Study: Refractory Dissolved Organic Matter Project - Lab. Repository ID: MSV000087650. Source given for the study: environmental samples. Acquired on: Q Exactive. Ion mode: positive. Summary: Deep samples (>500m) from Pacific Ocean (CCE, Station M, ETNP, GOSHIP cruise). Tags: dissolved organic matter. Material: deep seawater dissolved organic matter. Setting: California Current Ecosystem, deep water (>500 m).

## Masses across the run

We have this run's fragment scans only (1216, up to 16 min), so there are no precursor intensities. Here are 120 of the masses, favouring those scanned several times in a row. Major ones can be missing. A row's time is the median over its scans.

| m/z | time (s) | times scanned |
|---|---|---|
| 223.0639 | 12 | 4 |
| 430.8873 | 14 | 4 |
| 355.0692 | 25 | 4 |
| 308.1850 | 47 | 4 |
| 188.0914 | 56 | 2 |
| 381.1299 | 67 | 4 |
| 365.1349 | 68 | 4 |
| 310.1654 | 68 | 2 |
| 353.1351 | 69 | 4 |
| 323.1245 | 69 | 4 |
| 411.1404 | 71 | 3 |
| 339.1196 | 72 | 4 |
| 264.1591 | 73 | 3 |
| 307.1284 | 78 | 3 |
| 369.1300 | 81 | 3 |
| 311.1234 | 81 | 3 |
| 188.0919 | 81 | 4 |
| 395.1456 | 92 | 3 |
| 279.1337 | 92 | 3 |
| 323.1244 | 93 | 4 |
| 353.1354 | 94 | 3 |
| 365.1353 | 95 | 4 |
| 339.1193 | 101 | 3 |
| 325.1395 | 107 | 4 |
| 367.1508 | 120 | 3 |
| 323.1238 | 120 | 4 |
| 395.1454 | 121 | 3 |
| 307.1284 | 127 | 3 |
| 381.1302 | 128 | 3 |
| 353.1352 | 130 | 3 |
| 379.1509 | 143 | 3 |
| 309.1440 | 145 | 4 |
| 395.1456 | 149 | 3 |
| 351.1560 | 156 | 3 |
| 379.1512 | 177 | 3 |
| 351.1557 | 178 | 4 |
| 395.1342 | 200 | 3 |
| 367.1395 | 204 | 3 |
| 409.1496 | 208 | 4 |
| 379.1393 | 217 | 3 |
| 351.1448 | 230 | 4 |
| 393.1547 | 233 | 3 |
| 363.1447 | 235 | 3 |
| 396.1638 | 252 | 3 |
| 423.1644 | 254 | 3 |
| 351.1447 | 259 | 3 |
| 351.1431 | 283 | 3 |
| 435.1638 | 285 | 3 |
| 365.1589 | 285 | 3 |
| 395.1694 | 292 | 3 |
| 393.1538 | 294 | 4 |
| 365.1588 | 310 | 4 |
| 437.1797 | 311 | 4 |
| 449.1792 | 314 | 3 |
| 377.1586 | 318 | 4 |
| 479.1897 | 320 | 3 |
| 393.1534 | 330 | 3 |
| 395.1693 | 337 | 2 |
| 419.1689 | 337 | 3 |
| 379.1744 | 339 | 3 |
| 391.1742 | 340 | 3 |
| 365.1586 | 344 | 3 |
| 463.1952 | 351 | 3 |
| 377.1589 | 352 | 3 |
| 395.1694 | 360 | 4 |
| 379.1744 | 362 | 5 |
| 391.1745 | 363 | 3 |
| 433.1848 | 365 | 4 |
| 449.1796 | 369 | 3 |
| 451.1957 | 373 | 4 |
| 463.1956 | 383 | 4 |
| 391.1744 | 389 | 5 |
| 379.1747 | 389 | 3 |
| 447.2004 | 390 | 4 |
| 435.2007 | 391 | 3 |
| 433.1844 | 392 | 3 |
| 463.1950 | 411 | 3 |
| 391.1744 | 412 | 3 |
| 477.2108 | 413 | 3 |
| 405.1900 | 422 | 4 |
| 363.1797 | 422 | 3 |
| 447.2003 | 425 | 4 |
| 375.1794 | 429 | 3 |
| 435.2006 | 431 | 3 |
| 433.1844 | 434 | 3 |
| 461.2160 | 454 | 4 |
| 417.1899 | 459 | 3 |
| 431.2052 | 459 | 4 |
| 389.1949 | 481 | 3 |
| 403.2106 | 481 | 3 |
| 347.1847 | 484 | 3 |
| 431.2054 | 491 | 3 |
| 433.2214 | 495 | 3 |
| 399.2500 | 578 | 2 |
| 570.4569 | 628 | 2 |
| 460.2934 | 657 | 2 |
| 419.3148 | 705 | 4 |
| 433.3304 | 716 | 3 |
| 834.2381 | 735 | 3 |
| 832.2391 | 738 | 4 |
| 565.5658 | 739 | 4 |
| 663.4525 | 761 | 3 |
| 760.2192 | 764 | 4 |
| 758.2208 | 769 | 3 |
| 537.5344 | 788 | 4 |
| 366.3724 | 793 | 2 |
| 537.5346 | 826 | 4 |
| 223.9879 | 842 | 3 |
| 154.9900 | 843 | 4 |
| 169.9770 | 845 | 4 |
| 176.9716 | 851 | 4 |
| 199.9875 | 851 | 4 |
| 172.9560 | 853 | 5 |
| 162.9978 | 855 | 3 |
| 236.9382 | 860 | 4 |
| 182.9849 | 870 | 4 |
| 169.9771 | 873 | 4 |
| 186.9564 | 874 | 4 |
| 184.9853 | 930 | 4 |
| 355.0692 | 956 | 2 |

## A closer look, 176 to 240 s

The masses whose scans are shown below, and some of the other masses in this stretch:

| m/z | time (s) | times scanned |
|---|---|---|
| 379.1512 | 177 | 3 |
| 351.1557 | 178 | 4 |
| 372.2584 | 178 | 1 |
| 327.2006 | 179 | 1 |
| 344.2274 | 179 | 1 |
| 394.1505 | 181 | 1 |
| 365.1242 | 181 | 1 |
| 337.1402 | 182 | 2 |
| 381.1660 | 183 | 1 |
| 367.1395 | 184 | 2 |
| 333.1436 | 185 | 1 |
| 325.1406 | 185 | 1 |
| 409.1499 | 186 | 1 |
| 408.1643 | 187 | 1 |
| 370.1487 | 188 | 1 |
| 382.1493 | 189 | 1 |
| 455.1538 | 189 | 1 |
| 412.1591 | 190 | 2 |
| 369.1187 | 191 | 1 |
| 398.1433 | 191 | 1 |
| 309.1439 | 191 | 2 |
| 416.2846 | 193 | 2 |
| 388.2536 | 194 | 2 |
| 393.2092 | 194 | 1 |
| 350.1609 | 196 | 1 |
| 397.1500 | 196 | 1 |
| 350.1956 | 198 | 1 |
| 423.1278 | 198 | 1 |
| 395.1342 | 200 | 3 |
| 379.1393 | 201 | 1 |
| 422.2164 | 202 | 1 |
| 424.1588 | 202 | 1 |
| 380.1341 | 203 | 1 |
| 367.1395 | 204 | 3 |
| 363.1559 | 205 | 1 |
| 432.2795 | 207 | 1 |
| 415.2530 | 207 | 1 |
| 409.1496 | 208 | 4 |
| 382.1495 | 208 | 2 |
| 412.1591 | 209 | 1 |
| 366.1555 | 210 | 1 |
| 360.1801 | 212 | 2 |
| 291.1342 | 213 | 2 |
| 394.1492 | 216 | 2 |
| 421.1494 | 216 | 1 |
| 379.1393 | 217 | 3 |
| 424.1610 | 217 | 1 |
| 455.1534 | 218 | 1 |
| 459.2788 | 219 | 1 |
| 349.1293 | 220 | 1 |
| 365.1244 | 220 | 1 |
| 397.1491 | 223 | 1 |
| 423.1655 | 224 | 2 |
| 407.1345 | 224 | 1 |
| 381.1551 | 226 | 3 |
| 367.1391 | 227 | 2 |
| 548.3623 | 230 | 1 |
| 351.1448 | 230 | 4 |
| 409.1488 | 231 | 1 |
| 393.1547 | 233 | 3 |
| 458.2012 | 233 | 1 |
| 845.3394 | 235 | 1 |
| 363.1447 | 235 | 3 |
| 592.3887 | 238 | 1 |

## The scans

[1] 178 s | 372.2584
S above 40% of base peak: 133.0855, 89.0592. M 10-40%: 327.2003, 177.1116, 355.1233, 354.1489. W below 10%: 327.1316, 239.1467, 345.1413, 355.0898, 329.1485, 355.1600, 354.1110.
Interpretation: Likely formula C16H34O8 ([M+NH4]+, ion C16H38NO8+). Estimated probability 0.95.
Assigned peaks:
327.2003 C14H31O8+ (C2H7N lost)
177.1116 C8H17O4+
133.0855 C6H13O3+
89.0592 C4H9O2+

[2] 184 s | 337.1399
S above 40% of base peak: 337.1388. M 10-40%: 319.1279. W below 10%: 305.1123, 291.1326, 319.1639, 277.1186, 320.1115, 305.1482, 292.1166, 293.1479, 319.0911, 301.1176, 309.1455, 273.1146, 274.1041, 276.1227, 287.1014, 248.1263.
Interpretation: Tentative composition C16H21N2O6+. Estimated probability 0.81.
Assigned peaks:
337.1388 precursor
320.1115 C16H18NO6+ (NH3 lost)
319.1279 C16H19N2O5+ (H2O lost)
305.1123 C15H17N2O5+ (CH4O lost)
301.1176 C16H17N2O4+ (2 H2O lost)
293.1479 C15H21N2O4+ (CO2 lost)
292.1166 C15H18NO5+ (CH3NO lost)
291.1326 C15H19N2O4+ (CH2O2 lost)
287.1014 C15H15N2O4+
276.1227 C15H18NO4+ (CH3NO2 lost)
248.1263 C14H18NO3+ (C2H3NO3 lost)

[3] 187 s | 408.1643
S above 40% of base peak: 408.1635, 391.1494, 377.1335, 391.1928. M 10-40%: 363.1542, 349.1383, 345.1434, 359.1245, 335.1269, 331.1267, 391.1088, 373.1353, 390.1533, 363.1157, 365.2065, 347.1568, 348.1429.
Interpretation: Neutral losses: H2O to 390.1533, C2H4O2 to 348.1429.

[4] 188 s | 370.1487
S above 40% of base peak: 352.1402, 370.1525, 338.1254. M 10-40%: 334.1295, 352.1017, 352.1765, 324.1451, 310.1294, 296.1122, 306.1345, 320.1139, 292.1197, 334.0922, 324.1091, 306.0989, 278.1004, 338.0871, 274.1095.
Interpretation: Tentative composition C17H24NO8+. Another ion of the same compound would help confirm this.

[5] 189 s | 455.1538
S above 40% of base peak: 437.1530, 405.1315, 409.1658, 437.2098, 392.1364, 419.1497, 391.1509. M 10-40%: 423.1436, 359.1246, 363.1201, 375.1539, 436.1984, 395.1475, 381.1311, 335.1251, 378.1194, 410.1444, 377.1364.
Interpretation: Unknown.

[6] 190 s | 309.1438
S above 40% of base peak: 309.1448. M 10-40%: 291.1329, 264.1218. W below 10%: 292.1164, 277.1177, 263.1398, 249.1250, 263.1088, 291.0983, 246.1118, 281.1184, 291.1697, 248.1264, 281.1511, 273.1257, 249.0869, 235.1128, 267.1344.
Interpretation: The ion is C15H21N2O5+. Estimated probability 1.00.
Assigned peaks:
309.1448 precursor
292.1164 C15H18NO5+ (NH3 lost)
291.1329 C15H19N2O4+ (H2O lost)
277.1177 C14H17N2O4+ (CH4O lost)
264.1218 C14H18NO4+ (CH3NO lost)
249.0869 C12H13N2O4+ (C3H8O lost)
248.1264 C14H18NO3+ (CH3NO2 lost)
246.1118 C14H16NO3+ (CH5NO2 lost)

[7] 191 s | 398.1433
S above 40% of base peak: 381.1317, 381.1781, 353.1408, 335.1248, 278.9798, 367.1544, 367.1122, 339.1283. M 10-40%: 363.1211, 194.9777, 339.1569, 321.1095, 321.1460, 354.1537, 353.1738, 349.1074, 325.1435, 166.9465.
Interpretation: Neutral losses: CO2 to 354.1537.

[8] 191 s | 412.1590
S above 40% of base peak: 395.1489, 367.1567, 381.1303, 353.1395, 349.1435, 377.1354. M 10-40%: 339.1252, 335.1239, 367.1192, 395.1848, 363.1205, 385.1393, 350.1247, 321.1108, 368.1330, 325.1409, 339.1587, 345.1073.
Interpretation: Tentative composition C19H26NO9+. A better scan would help confirm this. Much of the strong signal is not assigned to this ion.

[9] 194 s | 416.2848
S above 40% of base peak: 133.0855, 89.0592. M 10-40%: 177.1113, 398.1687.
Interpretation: Likely formula C18H38O9 ([M+NH4]+, ion C18H42NO9+). Estimated probability 0.73. Class: Organooxygen compounds. A better scan would help confirm this.
Assigned peaks:
177.1113 C8H17O4+
133.0855 C6H13O3+
89.0592 C4H9O2+
Chance of each structure for C18H38O9 [M+NH4]+:
3,6,9,12,15,18,21,24-octaoxahexacosan-1-ol, CCOCCOCCOCCOCCOCCOCCOCCOCCO: 0.35
OCCOCCOCCOCCCCOCCOCCOCCOCCO: 0.04
none of these: 0.61

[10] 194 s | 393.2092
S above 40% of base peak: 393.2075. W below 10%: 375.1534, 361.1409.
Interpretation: Tentative composition C16H34NaO9+. Another ion of the same compound would help confirm this.

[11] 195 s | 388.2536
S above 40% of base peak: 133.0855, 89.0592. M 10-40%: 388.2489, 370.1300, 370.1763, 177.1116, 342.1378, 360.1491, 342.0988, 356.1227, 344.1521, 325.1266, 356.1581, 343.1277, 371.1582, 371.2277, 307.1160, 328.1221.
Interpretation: Tentative composition C16H38NO9+. A better scan would help confirm this.

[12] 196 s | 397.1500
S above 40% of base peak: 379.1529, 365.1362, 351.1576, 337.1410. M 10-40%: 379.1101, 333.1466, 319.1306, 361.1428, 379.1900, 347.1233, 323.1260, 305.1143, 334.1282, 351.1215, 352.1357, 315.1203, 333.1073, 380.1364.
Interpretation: Reads as metal adduct ion. Estimated probability 0.71.

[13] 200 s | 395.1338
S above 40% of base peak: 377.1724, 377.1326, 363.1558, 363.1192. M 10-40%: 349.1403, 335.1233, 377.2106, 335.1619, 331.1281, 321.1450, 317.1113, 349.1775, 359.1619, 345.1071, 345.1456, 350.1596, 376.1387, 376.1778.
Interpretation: Tentative composition C19H23O9+. A better scan would help confirm this.

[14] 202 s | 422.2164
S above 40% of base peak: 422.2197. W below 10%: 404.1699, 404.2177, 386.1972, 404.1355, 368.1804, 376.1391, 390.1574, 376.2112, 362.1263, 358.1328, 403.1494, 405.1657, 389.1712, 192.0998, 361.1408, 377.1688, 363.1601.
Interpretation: Neutral losses: CH2O2 to 376.2112.

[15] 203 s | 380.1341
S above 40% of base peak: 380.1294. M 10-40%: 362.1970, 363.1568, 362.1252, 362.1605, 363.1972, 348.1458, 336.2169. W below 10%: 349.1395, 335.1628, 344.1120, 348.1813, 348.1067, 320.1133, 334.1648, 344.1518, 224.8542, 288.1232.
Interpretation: Neutral losses: CH4O to 348.1067, 2 H2O to 344.1120, C2H4O2 to 320.1133.

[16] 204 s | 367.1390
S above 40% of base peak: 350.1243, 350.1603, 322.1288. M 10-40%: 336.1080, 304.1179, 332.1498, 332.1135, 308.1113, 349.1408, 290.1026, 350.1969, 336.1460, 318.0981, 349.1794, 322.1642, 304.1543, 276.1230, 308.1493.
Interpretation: Tentative composition C18H23O8+. A better scan would help confirm this.

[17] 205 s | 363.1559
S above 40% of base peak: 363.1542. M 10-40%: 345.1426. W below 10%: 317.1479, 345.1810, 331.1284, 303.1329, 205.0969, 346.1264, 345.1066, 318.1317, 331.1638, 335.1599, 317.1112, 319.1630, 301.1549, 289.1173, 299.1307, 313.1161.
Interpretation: Tentative composition C19H19N6O2+. A better scan would help confirm this.

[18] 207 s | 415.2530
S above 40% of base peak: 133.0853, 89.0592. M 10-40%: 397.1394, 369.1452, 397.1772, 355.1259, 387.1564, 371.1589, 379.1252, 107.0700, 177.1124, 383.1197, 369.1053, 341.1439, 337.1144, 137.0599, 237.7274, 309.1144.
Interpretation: Tentatively Nonaethylene glycol, OCCOCCOCCOCCOCCOCCOCCOCCOCCO (C18H38O10, [M+H]+). Estimated probability 0.60.
Assigned peaks:
177.1124 C8H17O4+
137.0599 C8H9O2+
133.0853 C6H13O3+
107.0700 C4H11O3+
89.0592 C4H9O2+
Chance of each structure for C18H38O10 [M+H]+:
Nonaethylene glycol, OCCOCCOCCOCCOCCOCCOCCOCCOCCO: 0.60
none of these: 0.40

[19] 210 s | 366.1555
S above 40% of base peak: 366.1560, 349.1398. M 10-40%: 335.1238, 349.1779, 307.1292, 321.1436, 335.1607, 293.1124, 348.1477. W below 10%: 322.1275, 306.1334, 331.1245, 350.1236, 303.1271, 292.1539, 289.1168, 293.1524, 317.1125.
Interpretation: Tentative composition C19H20N5O3+. A better scan would help confirm this.

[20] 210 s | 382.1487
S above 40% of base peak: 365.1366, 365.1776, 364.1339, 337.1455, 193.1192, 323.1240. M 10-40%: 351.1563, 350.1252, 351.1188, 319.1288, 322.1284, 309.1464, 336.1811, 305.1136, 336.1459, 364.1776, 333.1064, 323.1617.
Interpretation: Tentative composition C18H24NO8+. Another ion of the same compound would help confirm this.

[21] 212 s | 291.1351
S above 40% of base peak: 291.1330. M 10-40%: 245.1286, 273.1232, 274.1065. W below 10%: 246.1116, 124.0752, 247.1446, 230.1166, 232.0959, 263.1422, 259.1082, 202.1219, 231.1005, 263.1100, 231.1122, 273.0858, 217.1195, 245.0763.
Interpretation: Neutral losses: H2O to 273.1232, CO2 to 247.1446, CH2O2 to 245.1286. By mass alone: 124.0752 C7H10NO+.

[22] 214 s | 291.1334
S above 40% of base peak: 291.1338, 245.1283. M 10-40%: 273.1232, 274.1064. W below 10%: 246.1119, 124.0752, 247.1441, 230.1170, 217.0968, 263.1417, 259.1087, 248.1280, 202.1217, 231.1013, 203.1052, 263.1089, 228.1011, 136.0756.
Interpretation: The ion is C15H19N2O4+. Estimated probability 1.00.
Assigned peaks:
291.1338 precursor
274.1064 C15H16NO4+ (NH3 lost)
248.1280 C14H18NO3+ (HNCO lost)
247.1441 C14H19N2O2+ (CO2 lost)
246.1119 C14H16NO3+ (CH3NO lost)
245.1283 C14H17N2O2+ (CH2O2 lost)
231.1013 C14H15O3+ (CH4N2O lost)
230.1170 C14H16NO2+ (CH3NO2 lost)
217.0968 C12H13N2O2+ (C3H6O2 lost)
203.1052 C13H15O2+ (C2H4N2O2 lost)
202.1217 C13H16NO+ (C2H3NO3 lost)
124.0752 C7H10NO+

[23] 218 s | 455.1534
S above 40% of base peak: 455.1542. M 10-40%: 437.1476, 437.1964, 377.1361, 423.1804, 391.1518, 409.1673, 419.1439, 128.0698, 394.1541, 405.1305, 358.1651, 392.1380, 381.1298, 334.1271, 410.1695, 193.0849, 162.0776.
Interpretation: Tentative composition C21H27O11+. Another ion of the same compound would help confirm this.

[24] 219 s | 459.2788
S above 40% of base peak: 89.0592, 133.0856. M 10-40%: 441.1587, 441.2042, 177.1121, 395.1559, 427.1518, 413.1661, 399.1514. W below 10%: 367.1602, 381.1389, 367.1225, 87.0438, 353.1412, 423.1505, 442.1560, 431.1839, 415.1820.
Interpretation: Tentatively decaethylene glycol, OCCOCCOCCOCCOCCOCCOCCOCCOCCOCCO (C20H42O11, [M+H]+). Estimated probability 0.52.
Assigned peaks:
177.1121 C8H17O4+
133.0856 C6H13O3+
89.0592 C4H9O2+
87.0438 C4H7O2+
Chance of each structure for C20H42O11 [M+H]+:
decaethylene glycol, OCCOCCOCCOCCOCCOCCOCCOCCOCCOCCO: 0.52
none of these: 0.48

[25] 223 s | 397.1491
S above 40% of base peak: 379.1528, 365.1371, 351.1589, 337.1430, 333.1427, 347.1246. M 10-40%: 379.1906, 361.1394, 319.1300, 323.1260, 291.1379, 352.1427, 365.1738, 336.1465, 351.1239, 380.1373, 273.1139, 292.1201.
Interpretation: Reads as metal adduct ion. Estimated probability 0.71.

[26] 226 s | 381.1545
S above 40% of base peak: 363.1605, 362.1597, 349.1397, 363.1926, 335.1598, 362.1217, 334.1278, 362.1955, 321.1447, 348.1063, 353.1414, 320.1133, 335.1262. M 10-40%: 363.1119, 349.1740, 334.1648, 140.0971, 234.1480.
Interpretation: Tentative composition C19H25O8+. A better scan would help confirm this.

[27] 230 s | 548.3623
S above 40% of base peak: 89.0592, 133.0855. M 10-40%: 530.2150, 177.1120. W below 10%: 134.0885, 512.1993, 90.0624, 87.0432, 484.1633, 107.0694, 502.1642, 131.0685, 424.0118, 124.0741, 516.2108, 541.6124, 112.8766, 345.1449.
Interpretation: Tentative composition C24H54NO12+. This spectrum alone may not be enough to confirm it. Estimated probability 0.70.
Assigned peaks:
177.1120 C8H17O4+
133.0855 C6H13O3+
107.0694 C4H11O3+
89.0592 C4H9O2+
87.0432 C4H7O2+

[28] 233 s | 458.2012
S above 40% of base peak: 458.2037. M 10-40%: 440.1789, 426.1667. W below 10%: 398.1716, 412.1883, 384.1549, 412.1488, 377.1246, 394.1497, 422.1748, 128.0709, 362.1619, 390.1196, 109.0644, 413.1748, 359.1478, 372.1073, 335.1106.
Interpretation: By mass alone: 109.0644 C7H9O+.

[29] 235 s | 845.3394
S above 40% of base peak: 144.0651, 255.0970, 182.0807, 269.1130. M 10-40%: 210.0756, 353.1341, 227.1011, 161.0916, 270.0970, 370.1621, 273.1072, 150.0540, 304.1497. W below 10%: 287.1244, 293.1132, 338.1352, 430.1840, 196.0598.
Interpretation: By mass alone: 161.0916 C6H13N2O3+, 150.0540 C8H8NO2+, 144.0651 C6H10NO3+.

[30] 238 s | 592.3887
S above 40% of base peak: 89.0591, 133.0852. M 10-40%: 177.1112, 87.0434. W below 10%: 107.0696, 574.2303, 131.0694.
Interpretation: Likely formula C26H54O13 ([M+NH4]+, ion C26H58NO13+). Estimated probability 0.76. Class: Organooxygen compounds.
Assigned peaks:
177.1112 C8H17O4+
133.0852 C6H13O3+
131.0694 C6H11O3+
107.0696 C4H11O3+
89.0591 C4H9O2+
87.0434 C4H7O2+
Chance of each structure for C26H54O13 [M+NH4]+:
CCOCCOCCOCCOCCOCCOCCOCCOCCOCCOCCOCCOCCO: 0.43
OCCOCCOCCOCCOCCOCCCCOCCOCCOCCOCCOCCOCCO: 0.05
none of these: 0.52

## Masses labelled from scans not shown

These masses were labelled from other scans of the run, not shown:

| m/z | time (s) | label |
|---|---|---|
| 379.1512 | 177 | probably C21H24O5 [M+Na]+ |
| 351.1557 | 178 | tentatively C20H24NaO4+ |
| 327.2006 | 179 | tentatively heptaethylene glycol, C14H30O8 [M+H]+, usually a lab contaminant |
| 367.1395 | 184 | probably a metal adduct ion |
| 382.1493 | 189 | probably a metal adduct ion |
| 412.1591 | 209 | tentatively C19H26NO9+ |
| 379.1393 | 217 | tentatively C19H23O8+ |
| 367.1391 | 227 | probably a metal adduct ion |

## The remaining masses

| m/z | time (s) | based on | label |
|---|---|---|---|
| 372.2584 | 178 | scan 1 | probably C16H34O8 [M+NH4]+ |
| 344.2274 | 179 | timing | probably [M+NH4]+ of the molecule that gives 327.2006 (tentatively heptaethylene glycol), usually a lab contaminant |
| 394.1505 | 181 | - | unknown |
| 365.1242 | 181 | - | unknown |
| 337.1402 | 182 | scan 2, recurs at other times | tentatively C16H21N2O6+ (perhaps background, or a peak's tail) |
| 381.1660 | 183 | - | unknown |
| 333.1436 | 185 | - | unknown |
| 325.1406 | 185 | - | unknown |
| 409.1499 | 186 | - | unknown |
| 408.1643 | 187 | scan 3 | unknown |
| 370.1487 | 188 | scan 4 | tentatively C17H24NO8+ |
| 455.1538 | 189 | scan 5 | unknown |
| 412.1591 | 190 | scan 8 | tentatively C19H26NO9+ (the spectrum may be mixed) |
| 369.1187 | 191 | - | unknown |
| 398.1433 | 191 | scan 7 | unknown |
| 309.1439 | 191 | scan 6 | C15H21N2O5+ |
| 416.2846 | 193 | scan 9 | probably C18H38O9 [M+NH4]+ |
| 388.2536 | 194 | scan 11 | tentatively C16H38NO9+ |
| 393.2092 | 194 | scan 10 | tentatively C16H34NaO9+ |
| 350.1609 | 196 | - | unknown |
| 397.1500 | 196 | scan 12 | probably a metal adduct ion |
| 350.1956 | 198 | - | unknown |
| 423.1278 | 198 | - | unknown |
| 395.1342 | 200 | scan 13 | tentatively C19H23O9+ |
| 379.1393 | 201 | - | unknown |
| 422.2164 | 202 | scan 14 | unknown |
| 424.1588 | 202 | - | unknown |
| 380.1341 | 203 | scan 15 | unknown |
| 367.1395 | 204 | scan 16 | tentatively C18H23O8+ |
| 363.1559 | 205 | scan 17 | tentatively C19H19N6O2+ |
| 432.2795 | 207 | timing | probably [M+NH4]+ of the molecule that gives 415.2530 (tentatively Nonaethylene glycol), usually a lab contaminant |
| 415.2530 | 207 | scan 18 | tentatively Nonaethylene glycol, C18H38O10 [M+H]+, usually a lab contaminant |
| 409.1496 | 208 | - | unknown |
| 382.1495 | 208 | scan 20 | tentatively C18H24NO8+ |
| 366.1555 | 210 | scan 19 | tentatively C19H20N5O3+ |
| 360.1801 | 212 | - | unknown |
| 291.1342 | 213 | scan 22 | C15H19N2O4+ |
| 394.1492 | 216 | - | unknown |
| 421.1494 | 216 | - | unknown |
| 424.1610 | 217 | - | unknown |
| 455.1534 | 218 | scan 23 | tentatively C21H27O11+ |
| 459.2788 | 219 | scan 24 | tentatively decaethylene glycol, C20H42O11 [M+H]+, usually a lab contaminant |
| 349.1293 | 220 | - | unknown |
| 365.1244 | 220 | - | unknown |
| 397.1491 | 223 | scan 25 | probably a metal adduct ion |
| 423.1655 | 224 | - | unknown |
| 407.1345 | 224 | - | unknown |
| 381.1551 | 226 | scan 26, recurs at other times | tentatively C19H25O8+ (perhaps background, or a peak's tail) |
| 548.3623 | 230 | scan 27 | tentatively C24H54NO12+ |
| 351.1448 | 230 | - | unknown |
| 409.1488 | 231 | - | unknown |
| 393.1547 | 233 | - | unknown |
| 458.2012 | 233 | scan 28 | unknown |
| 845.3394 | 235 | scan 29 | unknown |
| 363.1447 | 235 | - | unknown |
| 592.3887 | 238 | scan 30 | probably C26H54O13 [M+NH4]+ |

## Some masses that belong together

- At 179 s, 2 masses probably come from one molecule, tentatively heptaethylene glycol (C14H30O8), usually a lab contaminant: 327.2006 [M+H]+ and 344.2274 [M+NH4]+.
- At 207 s, 2 masses probably come from one molecule, tentatively Nonaethylene glycol (C18H38O10), usually a lab contaminant: 415.2530 [M+H]+ and 432.2795 [M+NH4]+.